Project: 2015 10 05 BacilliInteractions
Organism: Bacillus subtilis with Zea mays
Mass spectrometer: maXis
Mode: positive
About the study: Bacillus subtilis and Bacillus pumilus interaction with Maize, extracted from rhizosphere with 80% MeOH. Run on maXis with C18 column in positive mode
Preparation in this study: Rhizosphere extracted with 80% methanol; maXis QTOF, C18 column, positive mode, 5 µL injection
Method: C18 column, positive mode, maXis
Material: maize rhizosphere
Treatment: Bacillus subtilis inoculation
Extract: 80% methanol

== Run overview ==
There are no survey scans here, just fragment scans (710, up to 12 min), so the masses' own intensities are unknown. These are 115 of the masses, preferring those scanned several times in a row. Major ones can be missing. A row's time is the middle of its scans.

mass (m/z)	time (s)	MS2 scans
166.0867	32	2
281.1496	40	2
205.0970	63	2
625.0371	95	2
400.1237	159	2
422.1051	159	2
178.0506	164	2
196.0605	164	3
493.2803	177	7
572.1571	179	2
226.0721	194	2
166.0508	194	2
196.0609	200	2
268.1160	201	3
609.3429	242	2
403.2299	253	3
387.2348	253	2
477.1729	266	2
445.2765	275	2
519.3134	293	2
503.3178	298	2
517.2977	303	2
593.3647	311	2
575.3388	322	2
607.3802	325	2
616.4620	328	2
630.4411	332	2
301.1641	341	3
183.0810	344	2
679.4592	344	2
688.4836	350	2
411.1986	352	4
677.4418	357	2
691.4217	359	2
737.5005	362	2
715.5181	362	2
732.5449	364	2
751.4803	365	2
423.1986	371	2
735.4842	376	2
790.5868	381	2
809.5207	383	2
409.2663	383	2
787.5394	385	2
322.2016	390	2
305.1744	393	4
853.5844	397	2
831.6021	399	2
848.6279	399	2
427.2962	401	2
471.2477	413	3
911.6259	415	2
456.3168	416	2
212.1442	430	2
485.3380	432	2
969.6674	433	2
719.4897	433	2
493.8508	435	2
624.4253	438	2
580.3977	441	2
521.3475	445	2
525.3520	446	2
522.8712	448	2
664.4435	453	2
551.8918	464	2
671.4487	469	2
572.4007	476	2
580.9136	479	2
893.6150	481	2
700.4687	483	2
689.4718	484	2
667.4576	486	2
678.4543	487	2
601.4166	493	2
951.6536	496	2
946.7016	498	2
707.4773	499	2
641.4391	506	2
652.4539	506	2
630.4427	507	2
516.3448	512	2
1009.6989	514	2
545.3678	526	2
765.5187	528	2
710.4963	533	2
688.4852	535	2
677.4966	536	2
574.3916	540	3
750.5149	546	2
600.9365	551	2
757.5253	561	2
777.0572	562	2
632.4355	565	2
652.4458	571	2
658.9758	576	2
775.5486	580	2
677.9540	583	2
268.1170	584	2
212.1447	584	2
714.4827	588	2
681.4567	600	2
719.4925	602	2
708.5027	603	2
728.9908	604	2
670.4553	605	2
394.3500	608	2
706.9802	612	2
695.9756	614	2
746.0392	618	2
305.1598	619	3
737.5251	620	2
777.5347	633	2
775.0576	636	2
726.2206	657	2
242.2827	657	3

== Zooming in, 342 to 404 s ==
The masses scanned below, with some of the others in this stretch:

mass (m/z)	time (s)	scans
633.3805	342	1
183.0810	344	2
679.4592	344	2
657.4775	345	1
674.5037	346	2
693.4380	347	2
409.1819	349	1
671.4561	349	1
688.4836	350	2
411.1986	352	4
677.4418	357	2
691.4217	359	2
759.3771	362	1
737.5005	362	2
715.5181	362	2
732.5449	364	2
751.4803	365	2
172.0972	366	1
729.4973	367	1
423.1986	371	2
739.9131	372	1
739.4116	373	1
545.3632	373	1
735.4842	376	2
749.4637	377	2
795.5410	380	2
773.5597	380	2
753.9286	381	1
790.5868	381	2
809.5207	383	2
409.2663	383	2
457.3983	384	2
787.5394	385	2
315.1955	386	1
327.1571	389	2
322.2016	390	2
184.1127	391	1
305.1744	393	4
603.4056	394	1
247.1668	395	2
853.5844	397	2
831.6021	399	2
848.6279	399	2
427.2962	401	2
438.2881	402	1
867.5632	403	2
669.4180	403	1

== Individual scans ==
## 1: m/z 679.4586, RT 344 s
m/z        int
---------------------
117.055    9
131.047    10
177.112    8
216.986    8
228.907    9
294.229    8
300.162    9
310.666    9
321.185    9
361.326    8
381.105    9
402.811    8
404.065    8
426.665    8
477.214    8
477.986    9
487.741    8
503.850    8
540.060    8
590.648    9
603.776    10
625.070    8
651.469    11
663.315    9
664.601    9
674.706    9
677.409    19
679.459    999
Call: Tentative composition C33H68NaO12+. Another ion of the same compound would help confirm this.

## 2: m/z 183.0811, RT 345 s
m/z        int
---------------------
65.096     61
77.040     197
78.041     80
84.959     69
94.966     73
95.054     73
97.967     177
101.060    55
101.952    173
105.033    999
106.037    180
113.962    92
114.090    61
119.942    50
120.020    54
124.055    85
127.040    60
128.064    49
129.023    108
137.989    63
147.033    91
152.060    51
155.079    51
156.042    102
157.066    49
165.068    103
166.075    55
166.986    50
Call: Tentatively Benzophenone, O=C(c1ccccc1)c1ccccc1 (C13H10O, [M+H]+).
Peaks:
  157.066 C11H9O+ (C2H2 lost)
  105.033 C7H5O+ (C6H6 lost)
  77.040 C6H5+
Structure candidates for C13H10O [M+H]+, most likely first:
  Benzophenone, O=C(c1ccccc1)c1ccccc1: 58%
  other: 42%

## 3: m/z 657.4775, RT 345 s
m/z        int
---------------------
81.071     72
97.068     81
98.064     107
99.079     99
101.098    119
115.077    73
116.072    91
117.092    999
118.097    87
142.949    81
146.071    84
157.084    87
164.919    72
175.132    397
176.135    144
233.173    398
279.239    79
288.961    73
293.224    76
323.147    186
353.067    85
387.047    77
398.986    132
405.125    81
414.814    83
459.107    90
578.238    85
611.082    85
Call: [M+H]+ of C33H68O12, probably PPG (11), CC(O)COC(C)COC(C)COC(C)COC(C)COC(C)COC(C)COC(C)COC(C)COC(C)COC(C)CO.
Peaks:
  323.147 C17H23O6+
  293.224 C22H29+
  175.132 C9H19O3+
  117.092 C6H13O2+
  99.079 C6H11O+
Structure candidates for C33H68O12 [M+H]+, most likely first:
  PPG (11), CC(O)COC(C)COC(C)COC(C)COC(C)COC(C)COC(C)COC(C)COC(C)COC(C)COC(C)CO: 83%
  other: 17%

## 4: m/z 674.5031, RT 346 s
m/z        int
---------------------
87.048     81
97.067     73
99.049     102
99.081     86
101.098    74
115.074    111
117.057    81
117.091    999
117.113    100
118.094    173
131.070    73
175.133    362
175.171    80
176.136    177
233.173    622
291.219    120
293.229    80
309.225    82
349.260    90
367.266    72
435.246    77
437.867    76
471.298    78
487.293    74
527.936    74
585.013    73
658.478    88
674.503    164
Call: Elutes with scan 3, and the two masses fit one molecule, C33H68O12, as [M+H]+ there and [M+NH4]+ here. The ion is then C33H72NO12+.
Peaks:
  674.503 precursor
  658.478 C32H68NO12+ (CH4 lost)
  367.266 C25H35O2+
  349.260 C18H37O6+
  309.225 C15H33O6+
  293.229 C22H29+
  291.219 C15H31O5+
  233.173 C12H25O4+
  175.171 C10H23O2+
  175.133 C9H19O3+
  131.070 C6H11O3+
  117.091 C6H13O2+
  115.074 C6H11O2+
  99.081 C6H11O+

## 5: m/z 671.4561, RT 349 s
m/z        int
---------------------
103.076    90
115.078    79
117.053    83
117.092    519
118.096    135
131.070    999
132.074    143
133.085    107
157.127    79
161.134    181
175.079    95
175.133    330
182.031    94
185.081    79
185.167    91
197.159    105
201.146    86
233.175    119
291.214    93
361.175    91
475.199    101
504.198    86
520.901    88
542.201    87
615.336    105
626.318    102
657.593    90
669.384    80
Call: Tentative composition C33H67O13+.
Peaks:
  233.175 C12H25O4+
  185.081 C9H13O4+
  175.133 C9H19O3+
  161.134 C12H17+
  131.070 C6H11O3+
  117.092 C6H13O2+
  103.076 C5H11O2+
Structure candidates for C33H66O13 [M+H]+, most likely first:
  CC(O)COC(C)COC(C)COC(C)COC(C)COC(C)COC(C)COC(C)COC(C)COC(C)COCCC(=O)O: 38%
  other: 62%

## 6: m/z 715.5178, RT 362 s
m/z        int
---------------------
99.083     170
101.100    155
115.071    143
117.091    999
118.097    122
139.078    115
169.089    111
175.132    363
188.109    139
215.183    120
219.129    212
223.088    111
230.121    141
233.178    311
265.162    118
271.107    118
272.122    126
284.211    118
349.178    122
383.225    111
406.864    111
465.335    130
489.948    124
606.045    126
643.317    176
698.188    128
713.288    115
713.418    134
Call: Tentatively PPG (12), CC(O)COC(C)COC(C)COC(C)COC(C)COC(C)COC(C)COC(C)COC(C)COC(C)COC(C)COC(C)CO or a related isomer (C36H74O13, [M+H]+).

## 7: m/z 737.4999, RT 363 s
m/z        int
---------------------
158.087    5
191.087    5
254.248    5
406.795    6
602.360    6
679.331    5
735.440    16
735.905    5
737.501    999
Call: Comes out with scan 6, and the two masses fit one molecule, C36H74O13, as [M+H]+ there and [M+Na]+ here. That would make the ion C36H74NaO13+.

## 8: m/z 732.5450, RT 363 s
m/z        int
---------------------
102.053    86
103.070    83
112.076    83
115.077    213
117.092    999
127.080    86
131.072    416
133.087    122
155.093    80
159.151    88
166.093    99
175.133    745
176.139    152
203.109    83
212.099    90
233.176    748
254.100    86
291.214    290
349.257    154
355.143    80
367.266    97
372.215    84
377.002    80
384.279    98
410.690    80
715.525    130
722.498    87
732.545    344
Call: Comes out with scan 6, and together they fit one molecule, C36H74O13, as [M+H]+ there and [M+NH4]+ here. That would make the ion C36H78NO13+.
Peaks:
  732.545 precursor
  715.525 C36H75O13+ (NH3 lost)
  372.215 C22H30NO4+
  367.266 C25H35O2+
  349.257 C18H37O6+
  233.176 C12H25O4+
  175.133 C9H19O3+
  133.087 C6H13O3+
  117.092 C6H13O2+

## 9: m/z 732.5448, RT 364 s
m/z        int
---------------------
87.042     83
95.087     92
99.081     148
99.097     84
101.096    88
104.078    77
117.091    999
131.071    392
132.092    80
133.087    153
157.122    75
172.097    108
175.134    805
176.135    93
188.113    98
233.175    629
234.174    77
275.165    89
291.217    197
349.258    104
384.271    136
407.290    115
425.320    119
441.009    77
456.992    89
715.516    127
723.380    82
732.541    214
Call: Elutes with scan 6, and together they fit one molecule, C36H74O13, as [M+H]+ there and [M+NH4]+ here. Likely PPG (12), CC(O)COC(C)COC(C)COC(C)COC(C)COC(C)COC(C)COC(C)COC(C)COC(C)COC(C)COC(C)CO or a close isomer (C36H74O13, [M+NH4]+).
Peaks:
  732.541 precursor
  715.516 C36H75O13+ (NH3 lost)
  384.271 C28H34N+
  349.258 C18H37O6+
  291.217 C15H31O5+
  275.165 C17H23O3+
  233.175 C12H25O4+
  175.134 C9H19O3+
  172.097 C8H14NO3+
  157.122 C9H17O2+
  133.087 C6H13O3+
  131.071 C6H11O3+
  117.091 C6H13O2+
  101.096 C6H13O+
  99.081 C6H11O+
  95.087 C7H11+
Structure candidates for C36H74O13 [M+NH4]+, most likely first:
  PPG (12), CC(O)COC(C)COC(C)COC(C)COC(C)COC(C)COC(C)COC(C)COC(C)COC(C)COC(C)COC(C)CO: 43%
  other: 57%

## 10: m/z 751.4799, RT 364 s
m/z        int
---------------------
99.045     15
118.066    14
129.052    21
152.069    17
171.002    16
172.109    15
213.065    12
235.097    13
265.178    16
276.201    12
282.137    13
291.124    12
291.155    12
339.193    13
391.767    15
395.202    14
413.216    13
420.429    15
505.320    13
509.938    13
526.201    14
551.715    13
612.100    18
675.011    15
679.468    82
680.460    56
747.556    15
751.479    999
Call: Tentative composition C36H72NaO14+. Another ion of the same compound would help confirm this.

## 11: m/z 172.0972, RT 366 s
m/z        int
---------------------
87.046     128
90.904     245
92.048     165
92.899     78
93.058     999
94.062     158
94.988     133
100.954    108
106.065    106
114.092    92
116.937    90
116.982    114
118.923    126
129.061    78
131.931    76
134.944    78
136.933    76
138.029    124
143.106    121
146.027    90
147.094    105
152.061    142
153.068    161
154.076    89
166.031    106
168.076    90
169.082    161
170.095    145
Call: C8H14NO3+; most likely C8H13NO3 as [M+H]+. No structure assigned. Much of the strong signal is not assigned to this ion.

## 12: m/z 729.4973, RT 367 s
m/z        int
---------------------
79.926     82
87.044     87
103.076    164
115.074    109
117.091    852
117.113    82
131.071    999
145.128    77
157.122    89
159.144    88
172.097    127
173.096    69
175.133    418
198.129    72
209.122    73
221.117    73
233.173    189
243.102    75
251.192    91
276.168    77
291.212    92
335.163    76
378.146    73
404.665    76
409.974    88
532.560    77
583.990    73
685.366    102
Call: Tentative composition C36H73O14+.
Peaks:
  335.163 C22H23O3+
  291.212 C22H27+
  243.102 C15H15O3+
  221.117 C13H17O3+
  175.133 C9H19O3+
  173.096 C12H13O+
  157.122 C9H17O2+
  131.071 C6H11O3+
  117.091 C6H13O2+
  103.076 C5H11O2+
  87.044 C4H7O2+
Structure candidates for C36H72O14 [M+H]+, most likely first:
  CC(O)COC(C)COC(C)COC(C)COC(C)COC(C)COC(C)COC(C)COC(C)COC(C)COC(C)COCCC(=O)O: 21%
  other: 79%

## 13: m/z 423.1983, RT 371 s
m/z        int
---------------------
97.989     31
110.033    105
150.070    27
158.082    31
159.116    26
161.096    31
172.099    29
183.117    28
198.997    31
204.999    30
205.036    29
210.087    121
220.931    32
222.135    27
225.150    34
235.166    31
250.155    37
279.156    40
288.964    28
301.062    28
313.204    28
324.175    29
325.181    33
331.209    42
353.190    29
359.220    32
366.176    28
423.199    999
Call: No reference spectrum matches. No confident formula.

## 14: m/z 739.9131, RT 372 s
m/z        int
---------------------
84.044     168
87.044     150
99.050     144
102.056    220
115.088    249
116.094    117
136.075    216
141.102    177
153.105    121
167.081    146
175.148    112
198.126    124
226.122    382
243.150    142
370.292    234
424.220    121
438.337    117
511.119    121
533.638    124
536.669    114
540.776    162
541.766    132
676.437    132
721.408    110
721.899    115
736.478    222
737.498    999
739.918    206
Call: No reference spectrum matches. No confident formula. Low-mass fragments fit 115.088 C5H11N2O+, 102.056 C4H8NO2+, 87.044 C4H7O2+.

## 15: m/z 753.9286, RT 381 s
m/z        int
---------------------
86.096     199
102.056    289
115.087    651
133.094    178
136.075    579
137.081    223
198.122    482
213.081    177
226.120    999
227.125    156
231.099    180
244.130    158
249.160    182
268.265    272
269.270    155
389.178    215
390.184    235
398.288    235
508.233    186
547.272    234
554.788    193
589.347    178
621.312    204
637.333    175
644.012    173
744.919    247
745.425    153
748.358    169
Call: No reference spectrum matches. No confident formula. Low-mass fragments fit 115.087 C5H11N2O+, 102.056 C4H8NO2+, 86.096 C5H12N+.

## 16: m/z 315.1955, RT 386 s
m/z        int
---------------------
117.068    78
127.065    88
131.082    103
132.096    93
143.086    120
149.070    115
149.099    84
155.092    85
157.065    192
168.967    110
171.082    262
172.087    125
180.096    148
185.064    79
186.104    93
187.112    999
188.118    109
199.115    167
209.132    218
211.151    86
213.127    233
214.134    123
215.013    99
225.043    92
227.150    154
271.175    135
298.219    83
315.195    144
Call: Tentatively CC(C)c1ccc2c(c1)C(=O)CC1C(C)(C(=O)O)CCCC21C or a related isomer (C20H26O3, [M+H]+).
Peaks:
  315.195 precursor
  213.127 C15H17O+
  209.132 C16H17+
  187.112 C13H15O+
  171.082 C12H11O+
  157.065 C11H9O+
  143.086 C11H11+
Structure candidates for C20H26O3 [M+H]+, most likely first:
  CC(C)c1ccc2c(c1)C(=O)CC1C(C)(C(=O)O)CCCC21C: 43%
  other: 57%

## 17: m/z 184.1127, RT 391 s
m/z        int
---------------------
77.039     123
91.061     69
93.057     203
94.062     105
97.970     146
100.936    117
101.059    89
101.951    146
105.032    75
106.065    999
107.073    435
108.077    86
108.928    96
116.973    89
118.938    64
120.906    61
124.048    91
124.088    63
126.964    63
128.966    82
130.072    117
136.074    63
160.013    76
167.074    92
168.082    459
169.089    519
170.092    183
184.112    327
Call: C13H14N+; most likely C13H13N as [M+H]+. No structure assigned.
Peaks:
  184.112 precursor
  168.082 C12H10N+ (CH4 lost)
  106.065 C7H8N+ (C6H6 lost)
  77.039 C6H5+
Structure candidates for C13H13N [M+H]+, most likely first:
  3-Methyl-N-phenylaniline, Cc1cccc(Nc2ccccc2)c1: 32%
  N-Methyldiphenylamine, CN(c1ccccc1)c1ccccc1: 5%
  4-methyl-N-phenylaniline, Cc1ccc(Nc2ccccc2)cc1: 3%
  other: 60%

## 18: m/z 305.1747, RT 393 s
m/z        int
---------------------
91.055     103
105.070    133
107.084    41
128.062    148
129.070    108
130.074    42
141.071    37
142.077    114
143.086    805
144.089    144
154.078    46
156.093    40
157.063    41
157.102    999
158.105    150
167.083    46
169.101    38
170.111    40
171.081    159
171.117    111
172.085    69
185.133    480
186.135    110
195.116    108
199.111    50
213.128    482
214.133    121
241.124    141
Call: Tentative composition C18H25O4+. This scan alone may not settle the call.
Peaks:
  241.124 C16H17O2+
  213.128 C15H17O+ (C3H8O3 lost)
  199.111 C14H15O+
  195.116 C15H15+
  185.133 C14H17+
  171.117 C13H15+
  171.081 C12H11O+
  157.102 C12H13+
  143.086 C11H11+
  129.070 C10H9+
  107.084 C8H11+
  105.070 C8H9+
  91.055 C7H7+

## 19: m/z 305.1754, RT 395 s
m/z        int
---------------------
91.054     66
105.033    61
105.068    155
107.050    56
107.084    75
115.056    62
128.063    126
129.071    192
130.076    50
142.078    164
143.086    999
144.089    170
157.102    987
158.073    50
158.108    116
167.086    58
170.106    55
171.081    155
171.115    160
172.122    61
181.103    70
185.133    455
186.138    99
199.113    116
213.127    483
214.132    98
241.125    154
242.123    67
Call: Tentative composition C18H25O4+. This scan alone may not settle the call.
Peaks:
  241.125 C16H17O2+
  213.127 C15H17O+ (C3H8O3 lost)
  199.113 C14H15O+
  185.133 C14H17+
  171.081 C12H11O+
  167.086 C13H11+
  157.102 C12H13+
  143.086 C11H11+
  129.071 C10H9+
  107.050 C7H7O+
  105.033 C7H5O+
  91.054 C7H7+

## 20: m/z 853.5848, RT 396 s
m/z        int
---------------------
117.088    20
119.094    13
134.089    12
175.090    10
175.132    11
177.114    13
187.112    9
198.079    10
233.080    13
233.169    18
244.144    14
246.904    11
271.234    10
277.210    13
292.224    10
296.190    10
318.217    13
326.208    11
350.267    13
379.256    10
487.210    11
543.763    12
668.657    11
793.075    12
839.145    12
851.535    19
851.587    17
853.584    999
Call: Tentative composition C42H86NaO15+. Another ion of the same compound would help confirm this.

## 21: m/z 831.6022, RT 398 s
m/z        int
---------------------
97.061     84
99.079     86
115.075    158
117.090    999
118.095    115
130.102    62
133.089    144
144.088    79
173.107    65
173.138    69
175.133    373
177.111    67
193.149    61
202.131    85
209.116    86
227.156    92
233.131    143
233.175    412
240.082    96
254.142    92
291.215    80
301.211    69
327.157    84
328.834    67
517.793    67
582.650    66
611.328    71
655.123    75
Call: Tentative composition C42H87O15+. Another ion of the same compound would help confirm this.
Peaks:
  327.157 C20H23O4+
  291.215 C15H31O5+
  233.175 C12H25O4+
  233.131 C18H17+
  209.116 C12H17O3+
  177.111 C8H17O4+
  175.133 C9H19O3+
  117.090 C6H13O2+
  115.075 C6H11O2+

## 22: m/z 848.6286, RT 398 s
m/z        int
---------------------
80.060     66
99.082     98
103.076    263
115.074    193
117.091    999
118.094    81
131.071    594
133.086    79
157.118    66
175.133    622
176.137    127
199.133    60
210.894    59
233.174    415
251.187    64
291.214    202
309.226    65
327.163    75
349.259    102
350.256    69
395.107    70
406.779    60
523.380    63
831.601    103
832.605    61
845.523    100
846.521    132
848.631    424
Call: [M+NH4]+ of C42H86O15, probably CC(O)COC(C)COC(C)COC(C)COC(C)COC(C)COC(C)COC(C)COC(C)COC(C)COC(C)COC(C)COC(C)COC(C)CO. Likely class: Organooxygen compounds.
Peaks:
  848.631 precursor
  832.605 C41H86NO15+ (CH4 lost)
  831.601 C42H87O15+ (NH3 lost)
  350.256 C17H36NO6+
  349.259 C18H37O6+
  327.163 C13H27O9+
  309.226 C15H33O6+
  251.187 C12H27O5+
  233.174 C12H25O4+
  199.133 C11H19O3+
  175.133 C9H19O3+
  133.086 C6H13O3+
  131.071 C6H11O3+
  117.091 C6H13O2+
  115.074 C6H11O2+
  103.076 C5H11O2+
  99.082 C6H11O+
Structure candidates for C42H86O15 [M+NH4]+, most likely first:
  CC(O)COC(C)COC(C)COC(C)COC(C)COC(C)COC(C)COC(C)COC(C)COC(C)COC(C)COC(C)COC(C)COC(C)CO: 71%
  other: 29%

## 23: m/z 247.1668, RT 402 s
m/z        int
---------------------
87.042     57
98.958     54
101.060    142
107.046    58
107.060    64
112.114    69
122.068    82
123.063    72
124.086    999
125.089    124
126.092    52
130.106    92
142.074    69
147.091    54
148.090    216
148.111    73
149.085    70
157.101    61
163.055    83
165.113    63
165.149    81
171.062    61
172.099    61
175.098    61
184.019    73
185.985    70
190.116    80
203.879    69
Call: Tentative composition C12H19N6+. The call may need more than this one scan.
Peaks:
  175.098 C9H11N4+ (C3H8N2 lost)
  165.113 C8H13N4+ (C4H6N2 lost)
  147.091 C9H11N2+
  112.114 C7H14N+
  107.060 C6H7N2+

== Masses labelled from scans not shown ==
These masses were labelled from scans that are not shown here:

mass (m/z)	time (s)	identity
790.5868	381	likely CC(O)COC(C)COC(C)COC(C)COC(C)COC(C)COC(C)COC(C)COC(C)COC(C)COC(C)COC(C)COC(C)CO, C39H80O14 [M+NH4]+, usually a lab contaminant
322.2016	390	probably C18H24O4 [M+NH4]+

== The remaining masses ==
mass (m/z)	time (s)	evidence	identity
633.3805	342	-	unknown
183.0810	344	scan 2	tentatively Benzophenone, C13H10O [M+H]+, usually a lab contaminant
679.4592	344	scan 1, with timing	probably [M+Na]+ of the molecule that gives 657.4775 (likely PPG (11)), usually a lab contaminant
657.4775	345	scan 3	likely PPG (11), C33H68O12 [M+H]+, usually a lab contaminant
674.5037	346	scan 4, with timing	probably [M+NH4]+ of the molecule that gives 657.4775 (likely PPG (11)), usually a lab contaminant
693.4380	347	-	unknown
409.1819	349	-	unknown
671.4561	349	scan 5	tentatively C33H67O13+
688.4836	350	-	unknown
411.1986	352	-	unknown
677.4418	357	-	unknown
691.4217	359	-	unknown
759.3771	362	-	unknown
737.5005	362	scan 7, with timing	probably [M+Na]+ of the molecule that gives 732.5449 (likely PPG (12) or an isomer), usually a lab contaminant
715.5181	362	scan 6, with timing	probably [M+H]+ of the molecule that gives 732.5449 (likely PPG (12) or an isomer), usually a lab contaminant
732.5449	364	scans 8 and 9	likely PPG (12) or an isomer, C36H74O13 [M+NH4]+, usually a lab contaminant
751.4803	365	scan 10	tentatively C36H72NaO14+
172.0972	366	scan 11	probably C8H13NO3 [M+H]+ (the spectrum may be mixed)
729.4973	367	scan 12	tentatively C36H73O14+
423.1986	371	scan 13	unknown
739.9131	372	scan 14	unknown
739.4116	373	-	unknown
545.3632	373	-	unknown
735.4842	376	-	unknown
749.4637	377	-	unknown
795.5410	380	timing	probably [M+Na]+ of the molecule that gives 790.5868 (C39H80O14), usually a lab contaminant
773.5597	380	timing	probably [M+H]+ of the molecule that gives 790.5868 (C39H80O14), usually a lab contaminant
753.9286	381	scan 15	unknown
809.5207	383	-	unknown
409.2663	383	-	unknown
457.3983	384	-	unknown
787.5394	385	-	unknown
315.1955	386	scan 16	tentatively CC(C)c1ccc2c(c1)C(=O)CC1C(C)(C(=O)O)CCCC21C or an isomer, C20H26O3 [M+H]+
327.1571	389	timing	probably [M+Na]+ of the molecule that gives 322.2016 (C18H24O4)
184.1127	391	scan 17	probably C13H13N [M+H]+
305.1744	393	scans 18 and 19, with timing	probably [M+H]+ of the molecule that gives 322.2016 (C18H24O4)
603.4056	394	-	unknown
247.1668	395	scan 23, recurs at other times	tentatively C12H19N6+ (perhaps background, or a peak's tail)
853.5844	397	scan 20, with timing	probably [M+Na]+ of the molecule that gives 848.6279 (C42H86O15), usually a lab contaminant
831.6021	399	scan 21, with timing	probably [M+H]+ of the molecule that gives 848.6279 (C42H86O15), usually a lab contaminant
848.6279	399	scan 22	likely CC(O)COC(C)COC(C)COC(C)COC(C)COC(C)COC(C)COC(C)COC(C)COC(C)COC(C)COC(C)COC(C)COC(C)CO, C42H86O15 [M+NH4]+, usually a lab contaminant
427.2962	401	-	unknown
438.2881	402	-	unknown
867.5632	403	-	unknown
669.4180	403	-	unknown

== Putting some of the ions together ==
- At 345 s, 3 masses probably come from one molecule, likely PPG (11) (C33H68O12), usually a lab contaminant: 657.4775 [M+H]+, 679.4592 [M+Na]+ and 674.5037 [M+NH4]+.
- At 364 s, 3 masses probably come from one molecule, likely PPG (12) or an isomer (C36H74O13), usually a lab contaminant: 732.5449 [M+NH4]+, 715.5181 [M+H]+ and 737.5005 [M+Na]+.
- At 381 s, 3 masses probably come from one molecule, likely CC(O)COC(C)COC(C)COC(C)COC(C)COC(C)COC(C)COC(C)COC(C)COC(C)COC(C)COC(C)COC(C)CO (C39H80O14), usually a lab contaminant: 790.5868 [M+NH4]+, 773.5597 [M+H]+ and 795.5410 [M+Na]+.
- At 390 s, 3 masses probably come from one molecule, C18H24O4: 322.2016 [M+NH4]+, 305.1744 [M+H]+ and 327.1571 [M+Na]+.
- At 399 s, 3 masses probably come from one molecule, likely CC(O)COC(C)COC(C)COC(C)COC(C)COC(C)COC(C)COC(C)COC(C)COC(C)COC(C)COC(C)COC(C)COC(C)CO (C42H86O15), usually a lab contaminant: 848.6279 [M+NH4]+, 831.6021 [M+H]+ and 853.5844 [M+Na]+.